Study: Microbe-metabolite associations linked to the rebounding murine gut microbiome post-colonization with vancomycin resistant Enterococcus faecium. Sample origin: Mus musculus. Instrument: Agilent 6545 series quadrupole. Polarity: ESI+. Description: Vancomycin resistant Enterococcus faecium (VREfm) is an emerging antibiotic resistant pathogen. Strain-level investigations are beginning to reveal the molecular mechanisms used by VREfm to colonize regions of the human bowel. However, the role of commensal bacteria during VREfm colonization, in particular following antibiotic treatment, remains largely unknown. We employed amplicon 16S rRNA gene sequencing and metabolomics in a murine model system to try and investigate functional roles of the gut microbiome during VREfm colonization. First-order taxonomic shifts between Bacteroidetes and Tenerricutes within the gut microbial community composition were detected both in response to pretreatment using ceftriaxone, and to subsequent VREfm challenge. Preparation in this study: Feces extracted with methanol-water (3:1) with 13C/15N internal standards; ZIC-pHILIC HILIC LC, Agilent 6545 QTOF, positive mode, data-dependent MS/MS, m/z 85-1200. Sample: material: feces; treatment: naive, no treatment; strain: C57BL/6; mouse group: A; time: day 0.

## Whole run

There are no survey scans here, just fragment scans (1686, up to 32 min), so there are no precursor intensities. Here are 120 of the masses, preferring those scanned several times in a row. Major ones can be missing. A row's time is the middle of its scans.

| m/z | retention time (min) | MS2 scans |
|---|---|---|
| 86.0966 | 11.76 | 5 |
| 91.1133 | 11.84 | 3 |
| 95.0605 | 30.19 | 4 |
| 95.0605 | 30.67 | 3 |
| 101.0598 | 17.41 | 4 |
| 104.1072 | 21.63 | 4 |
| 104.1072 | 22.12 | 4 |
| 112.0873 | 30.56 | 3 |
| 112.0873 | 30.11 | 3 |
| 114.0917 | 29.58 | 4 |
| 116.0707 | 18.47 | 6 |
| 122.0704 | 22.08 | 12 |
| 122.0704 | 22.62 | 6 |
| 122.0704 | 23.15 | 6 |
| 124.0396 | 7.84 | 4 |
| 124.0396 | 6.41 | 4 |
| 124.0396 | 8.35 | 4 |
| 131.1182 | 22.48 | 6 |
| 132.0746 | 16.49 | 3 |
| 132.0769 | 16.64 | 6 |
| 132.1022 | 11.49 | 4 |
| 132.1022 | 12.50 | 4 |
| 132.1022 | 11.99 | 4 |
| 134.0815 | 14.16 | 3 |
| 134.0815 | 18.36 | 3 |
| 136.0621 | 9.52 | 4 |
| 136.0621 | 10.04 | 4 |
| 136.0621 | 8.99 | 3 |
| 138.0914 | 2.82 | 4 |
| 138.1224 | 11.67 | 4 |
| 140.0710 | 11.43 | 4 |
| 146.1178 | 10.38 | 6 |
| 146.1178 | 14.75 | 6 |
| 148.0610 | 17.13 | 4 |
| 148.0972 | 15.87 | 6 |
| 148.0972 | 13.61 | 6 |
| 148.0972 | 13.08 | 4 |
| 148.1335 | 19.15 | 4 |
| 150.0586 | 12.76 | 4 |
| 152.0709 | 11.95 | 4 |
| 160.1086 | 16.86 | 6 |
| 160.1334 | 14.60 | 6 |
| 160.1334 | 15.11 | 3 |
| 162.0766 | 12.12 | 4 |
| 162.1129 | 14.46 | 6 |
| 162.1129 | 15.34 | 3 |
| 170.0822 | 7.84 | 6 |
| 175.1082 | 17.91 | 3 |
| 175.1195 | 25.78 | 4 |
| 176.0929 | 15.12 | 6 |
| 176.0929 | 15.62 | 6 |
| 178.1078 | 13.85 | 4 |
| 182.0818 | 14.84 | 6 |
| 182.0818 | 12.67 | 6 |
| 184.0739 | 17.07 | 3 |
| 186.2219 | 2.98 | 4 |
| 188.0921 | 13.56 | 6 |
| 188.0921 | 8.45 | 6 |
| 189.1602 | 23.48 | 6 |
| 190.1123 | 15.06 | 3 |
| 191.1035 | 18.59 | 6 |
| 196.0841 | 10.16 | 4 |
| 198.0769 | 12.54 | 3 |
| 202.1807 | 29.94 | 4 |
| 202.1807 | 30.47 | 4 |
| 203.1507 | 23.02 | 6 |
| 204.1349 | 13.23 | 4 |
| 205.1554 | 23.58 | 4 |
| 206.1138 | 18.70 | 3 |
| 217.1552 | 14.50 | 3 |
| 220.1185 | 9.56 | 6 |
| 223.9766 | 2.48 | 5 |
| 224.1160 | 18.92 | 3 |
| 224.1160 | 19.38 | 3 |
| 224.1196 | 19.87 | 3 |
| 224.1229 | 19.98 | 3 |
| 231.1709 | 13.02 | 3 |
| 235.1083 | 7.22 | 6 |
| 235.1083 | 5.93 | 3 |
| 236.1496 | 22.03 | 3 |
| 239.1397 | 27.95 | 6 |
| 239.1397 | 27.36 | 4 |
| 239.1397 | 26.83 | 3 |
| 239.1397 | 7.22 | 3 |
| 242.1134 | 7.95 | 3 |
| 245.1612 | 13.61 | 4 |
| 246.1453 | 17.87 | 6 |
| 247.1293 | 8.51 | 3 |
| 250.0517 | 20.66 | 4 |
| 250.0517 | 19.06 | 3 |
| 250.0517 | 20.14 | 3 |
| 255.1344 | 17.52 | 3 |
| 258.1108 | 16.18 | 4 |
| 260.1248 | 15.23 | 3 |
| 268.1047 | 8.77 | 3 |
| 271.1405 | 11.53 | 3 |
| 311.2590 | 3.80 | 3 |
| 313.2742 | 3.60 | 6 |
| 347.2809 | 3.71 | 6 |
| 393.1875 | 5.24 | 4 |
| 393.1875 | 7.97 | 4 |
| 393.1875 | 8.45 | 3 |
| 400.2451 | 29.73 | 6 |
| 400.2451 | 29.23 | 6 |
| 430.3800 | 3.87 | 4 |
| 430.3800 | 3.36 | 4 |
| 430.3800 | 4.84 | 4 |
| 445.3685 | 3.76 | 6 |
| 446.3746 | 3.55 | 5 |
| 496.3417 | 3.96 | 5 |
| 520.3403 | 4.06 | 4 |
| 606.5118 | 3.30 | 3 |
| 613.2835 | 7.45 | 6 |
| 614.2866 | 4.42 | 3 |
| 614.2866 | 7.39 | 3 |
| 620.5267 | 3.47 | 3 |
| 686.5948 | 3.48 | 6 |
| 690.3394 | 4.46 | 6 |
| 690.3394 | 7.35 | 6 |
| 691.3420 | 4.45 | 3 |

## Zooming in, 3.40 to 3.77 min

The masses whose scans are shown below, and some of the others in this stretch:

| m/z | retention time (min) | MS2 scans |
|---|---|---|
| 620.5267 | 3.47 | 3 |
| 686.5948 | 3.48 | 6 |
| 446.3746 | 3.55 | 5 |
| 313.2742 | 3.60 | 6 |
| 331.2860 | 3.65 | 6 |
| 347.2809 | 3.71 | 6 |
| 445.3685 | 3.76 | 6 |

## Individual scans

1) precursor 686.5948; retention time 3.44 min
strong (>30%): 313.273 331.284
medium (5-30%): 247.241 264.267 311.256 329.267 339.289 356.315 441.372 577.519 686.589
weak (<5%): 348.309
Best ion formula, uncertain: C40H80NO7+. Confidence 0.89.
Annotated peaks:
- 686.589 = C40H80NO7+ (precursor)
- 356.315 = C21H42NO3+
- 348.309 = C19H42NO4+
- 339.289 = C21H39O3+
- 331.284 = C19H39O4+
- 329.267 = C19H37O4+
- 313.273 = C19H37O3+
- 264.267 = C18H34N+
- 247.241 = C18H31+

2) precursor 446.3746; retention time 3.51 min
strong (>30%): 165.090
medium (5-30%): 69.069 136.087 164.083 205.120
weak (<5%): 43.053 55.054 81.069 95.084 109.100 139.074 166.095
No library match. Tentative formulas, best first: C27H48N3O2+, score 0.82. If right, neutral C27H47N3O2, [M+H]+. If C27H48N3O2+: peaks explained: 165.090 C10H13O2+, 139.074 C8H11O2+, 136.087 C7H10N3+, 109.100 C8H13+, 81.069 C6H9+, 69.069 C5H9+, 55.054 C4H7+, 43.053 C3H7+.

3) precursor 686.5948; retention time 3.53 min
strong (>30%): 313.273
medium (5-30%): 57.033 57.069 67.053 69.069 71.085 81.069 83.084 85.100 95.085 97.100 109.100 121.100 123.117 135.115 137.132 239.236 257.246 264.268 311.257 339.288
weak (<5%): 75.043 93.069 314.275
Ion C40H80NO7+, likely [M+NH4]+ of C40H76O7; structure open. Confidence 0.85.
Annotated peaks:
- 339.288 = C21H39O3+
- 313.273 = C19H37O3+
- 311.257 = C19H35O3+
- 264.268 = C18H34N+
- 239.236 = C16H31O+
- 137.132 = C10H17+
- 135.115 = C10H15+
- 123.117 = C9H15+
- 109.100 = C8H13+
- 97.100 = C7H13+
- 95.085 = C7H11+
- 93.069 = C7H9+
- 85.100 = C6H13+
- 83.084 = C6H11+
- 81.069 = C6H9+
- 71.085 = C5H11+
- 69.069 = C5H9+
- 67.053 = C5H7+
- 57.069 = C4H9+
- 57.033 = C3H5O+

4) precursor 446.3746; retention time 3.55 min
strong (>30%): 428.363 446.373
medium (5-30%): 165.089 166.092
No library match. Tentative formulas, best first: C27H48N3O2+, score 0.80. If right, neutral C27H47N3O2, [M+H]+.

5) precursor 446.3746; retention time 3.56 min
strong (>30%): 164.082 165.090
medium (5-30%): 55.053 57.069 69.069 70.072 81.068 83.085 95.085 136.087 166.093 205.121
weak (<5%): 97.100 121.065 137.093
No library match. No confident formula. By mass alone: 83.085 C6H11+, 57.069 C4H9+.

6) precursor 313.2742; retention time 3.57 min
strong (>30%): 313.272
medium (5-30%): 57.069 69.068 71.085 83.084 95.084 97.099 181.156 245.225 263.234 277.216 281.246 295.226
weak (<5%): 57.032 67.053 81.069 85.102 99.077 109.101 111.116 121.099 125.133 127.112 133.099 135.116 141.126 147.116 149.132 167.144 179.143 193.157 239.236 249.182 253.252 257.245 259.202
Ion C19H37O3+, likely [M+H]+ of C19H36O3; structure open.

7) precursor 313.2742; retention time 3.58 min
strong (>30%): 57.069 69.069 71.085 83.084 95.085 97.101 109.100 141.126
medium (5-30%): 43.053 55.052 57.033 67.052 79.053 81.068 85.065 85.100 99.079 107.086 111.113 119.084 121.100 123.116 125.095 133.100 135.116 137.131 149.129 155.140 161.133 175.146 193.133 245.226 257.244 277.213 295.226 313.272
Ion C19H37O3+, likely [M+H]+ of C19H36O3; structure open. A better scan would help confirm this. Confidence 0.73.
Annotated peaks:
- 313.272 = C19H37O3+ (precursor)
- 245.226 = C18H29+
- 161.133 = C12H17+
- 141.126 = C9H17O+
- 135.116 = C10H15+
- 133.100 = C10H13+
- 125.095 = C8H13O+
- 123.116 = C9H15+
- 121.100 = C9H13+
- 109.100 = C8H13+
- 107.086 = C8H11+
- 97.101 = C7H13+
- 95.085 = C7H11+
- 85.065 = C5H9O+
- 79.053 = C6H7+
- 71.085 = C5H11+
- 69.069 = C5H9+
- 57.033 = C3H5O+
Ranked candidates for C19H36O3 [M+H]+:
- 13% Methyl 10-oxooctadecanoate, CCCCCCCCC(=O)CCCCCCCCC(=O)OC
- 87% something else

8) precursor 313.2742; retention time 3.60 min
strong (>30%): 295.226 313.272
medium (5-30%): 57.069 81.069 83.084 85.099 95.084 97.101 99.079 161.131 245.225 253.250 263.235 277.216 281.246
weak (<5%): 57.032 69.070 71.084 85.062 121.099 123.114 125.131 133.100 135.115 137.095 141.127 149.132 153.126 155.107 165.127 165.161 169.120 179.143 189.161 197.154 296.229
Ion C19H37O3+, likely [M+H]+ of C19H36O3; structure open.

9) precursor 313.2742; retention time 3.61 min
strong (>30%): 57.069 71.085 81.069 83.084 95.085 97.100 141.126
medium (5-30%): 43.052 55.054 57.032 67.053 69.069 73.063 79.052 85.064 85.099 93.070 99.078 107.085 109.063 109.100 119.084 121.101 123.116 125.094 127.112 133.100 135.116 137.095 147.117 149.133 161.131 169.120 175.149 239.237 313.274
Ion C19H37O3+, likely [M+H]+ of C19H36O3; structure open. A better scan would help confirm this. Confidence 0.73.
Annotated peaks:
- 313.274 = C19H37O3+ (precursor)
- 239.237 = C16H31O+
- 161.131 = C12H17+
- 147.117 = C11H15+
- 137.095 = C9H13O+
- 135.116 = C10H15+
- 127.112 = C8H15O+
- 123.116 = C9H15+
- 121.101 = C9H13+
- 109.100 = C8H13+
- 107.085 = C8H11+
- 97.100 = C7H13+
- 95.085 = C7H11+
- 93.070 = C7H9+
- 85.064 = C5H9O+
- 81.069 = C6H9+
- 71.085 = C5H11+
- 69.069 = C5H9+
- 67.053 = C5H7+
- 57.069 = C4H9+
- 55.054 = C4H7+
Ranked candidates for C19H36O3 [M+H]+:
- 13% Methyl 10-oxooctadecanoate, CCCCCCCCC(=O)CCCCCCCCC(=O)OC
- 87% something else

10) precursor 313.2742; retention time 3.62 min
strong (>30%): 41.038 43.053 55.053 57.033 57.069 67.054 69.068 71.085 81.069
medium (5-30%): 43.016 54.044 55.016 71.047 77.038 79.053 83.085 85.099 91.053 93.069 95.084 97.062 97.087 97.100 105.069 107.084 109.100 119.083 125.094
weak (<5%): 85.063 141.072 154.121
Ion C19H37O3+, likely [M+H]+ of C19H36O3; structure open. A better scan would help confirm this. Confidence 0.73.
Annotated peaks:
- 105.069 = C8H9+
- 93.069 = C7H9+
- 91.053 = C7H7+
- 83.085 = C6H11+
- 81.069 = C6H9+
- 77.038 = C6H5+
- 71.085 = C5H11+
- 67.054 = C5H7+
- 57.069 = C4H9+
- 57.033 = C3H5O+
- 55.053 = C4H7+
- 41.038 = C3H5+
Ranked candidates for C19H36O3 [M+H]+:
- 13% Methyl 10-oxooctadecanoate, CCCCCCCCC(=O)CCCCCCCCC(=O)OC
- 87% something else

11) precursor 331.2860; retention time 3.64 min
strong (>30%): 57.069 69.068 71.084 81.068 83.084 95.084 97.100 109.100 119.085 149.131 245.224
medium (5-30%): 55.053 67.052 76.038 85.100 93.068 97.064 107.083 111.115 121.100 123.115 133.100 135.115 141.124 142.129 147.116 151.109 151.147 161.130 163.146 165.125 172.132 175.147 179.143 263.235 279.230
Best ion formula, uncertain: C19H39O4+. A better scan would help confirm this.

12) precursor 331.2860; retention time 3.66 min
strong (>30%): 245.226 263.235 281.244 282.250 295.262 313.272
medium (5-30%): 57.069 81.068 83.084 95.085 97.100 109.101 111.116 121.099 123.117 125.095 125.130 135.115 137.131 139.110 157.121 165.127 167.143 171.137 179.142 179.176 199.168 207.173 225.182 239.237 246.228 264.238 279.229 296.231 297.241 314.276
Ion C19H39O4+, likely [M+H]+ of C19H38O4; structure open.

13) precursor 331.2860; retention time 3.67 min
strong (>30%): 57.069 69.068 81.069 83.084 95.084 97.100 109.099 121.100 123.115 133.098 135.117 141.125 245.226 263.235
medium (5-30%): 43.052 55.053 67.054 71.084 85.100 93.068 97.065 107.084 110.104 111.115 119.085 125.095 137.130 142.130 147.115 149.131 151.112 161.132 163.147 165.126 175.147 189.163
Best ion formula, uncertain: C19H39O4+. A better scan would help confirm this.

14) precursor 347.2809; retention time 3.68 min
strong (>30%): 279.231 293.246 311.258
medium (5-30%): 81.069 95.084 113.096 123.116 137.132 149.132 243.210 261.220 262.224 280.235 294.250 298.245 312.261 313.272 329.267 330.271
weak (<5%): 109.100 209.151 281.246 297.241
Best ion formula, uncertain: C19H39O5+. Another ion of the same compound would help confirm this. Confidence 0.78.
Annotated peaks:
- 329.267 = C19H37O4+
- 311.258 = C19H35O3+
- 297.241 = C18H33O3+
- 293.246 = C19H33O2+
- 281.246 = C18H33O2+
- 279.231 = C18H31O2+
- 261.220 = C18H29O+
- 243.210 = C18H27+
- 149.132 = C11H17+
- 137.132 = C10H17+
- 123.116 = C9H15+
- 113.096 = C7H13O+
- 109.100 = C8H13+
- 81.069 = C6H9+

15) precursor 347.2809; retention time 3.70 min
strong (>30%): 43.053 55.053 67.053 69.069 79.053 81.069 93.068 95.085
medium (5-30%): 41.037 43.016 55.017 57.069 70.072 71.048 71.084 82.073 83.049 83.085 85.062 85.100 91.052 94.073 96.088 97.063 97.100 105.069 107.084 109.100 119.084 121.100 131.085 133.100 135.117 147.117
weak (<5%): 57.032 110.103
The ion is C19H39O5+. Another ion of the same compound would help confirm this.

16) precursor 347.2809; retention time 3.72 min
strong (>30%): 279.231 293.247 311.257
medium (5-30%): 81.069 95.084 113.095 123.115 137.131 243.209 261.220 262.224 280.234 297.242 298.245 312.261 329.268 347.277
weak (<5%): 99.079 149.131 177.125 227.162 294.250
Best ion formula, uncertain: C19H39O5+. Another ion of the same compound would help confirm this. Confidence 0.70.
Annotated peaks:
- 347.277 = C19H39O5+ (precursor)
- 329.268 = C19H37O4+
- 311.257 = C19H35O3+
- 297.242 = C18H33O3+
- 293.247 = C19H33O2+
- 279.231 = C18H31O2+
- 261.220 = C18H29O+
- 243.209 = C18H27+
- 113.095 = C7H13O+
- 99.079 = C6H11O+
- 81.069 = C6H9+

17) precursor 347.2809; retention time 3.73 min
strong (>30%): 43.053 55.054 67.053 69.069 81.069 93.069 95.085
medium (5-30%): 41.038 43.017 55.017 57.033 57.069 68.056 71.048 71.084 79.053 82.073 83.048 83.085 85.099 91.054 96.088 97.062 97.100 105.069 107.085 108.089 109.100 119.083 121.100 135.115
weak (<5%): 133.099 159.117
Best ion formula, uncertain: C19H39O5+. Confidence 0.73.
Annotated peaks:
- 159.117 = C12H15+
- 109.100 = C8H13+
- 107.085 = C8H11+
- 105.069 = C8H9+
- 95.085 = C7H11+
- 93.069 = C7H9+
- 91.054 = C7H7+
- 83.085 = C6H11+
- 83.048 = C5H7O+
- 79.053 = C6H7+
- 71.048 = C4H7O+
- 69.069 = C5H9+
- 67.053 = C5H7+
- 57.069 = C4H9+
- 57.033 = C3H5O+
- 55.054 = C4H7+
- 43.053 = C3H7+
- 43.017 = C2H3O+
- 41.038 = C3H5+

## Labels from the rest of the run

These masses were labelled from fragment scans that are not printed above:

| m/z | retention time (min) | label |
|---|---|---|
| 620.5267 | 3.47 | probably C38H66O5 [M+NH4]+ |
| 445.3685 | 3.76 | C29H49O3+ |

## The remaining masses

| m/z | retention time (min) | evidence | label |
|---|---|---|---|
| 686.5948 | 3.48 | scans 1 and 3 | probably C40H76O7 [M+NH4]+ |
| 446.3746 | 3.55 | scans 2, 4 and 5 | unlabelled |
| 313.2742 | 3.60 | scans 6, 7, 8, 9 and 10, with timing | probably [M+H-H2O]+ of the molecule that gives 331.2860 (C19H38O4) |
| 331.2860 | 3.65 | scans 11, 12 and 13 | probably C19H38O4 [M+H]+ |
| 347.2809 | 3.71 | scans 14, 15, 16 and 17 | tentatively C19H39O5+ |

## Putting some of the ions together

- At 3.65 min, 2 masses probably come from one molecule, C19H38O4: 331.2860 [M+H]+ and 313.2742 [M+H-H2O]+.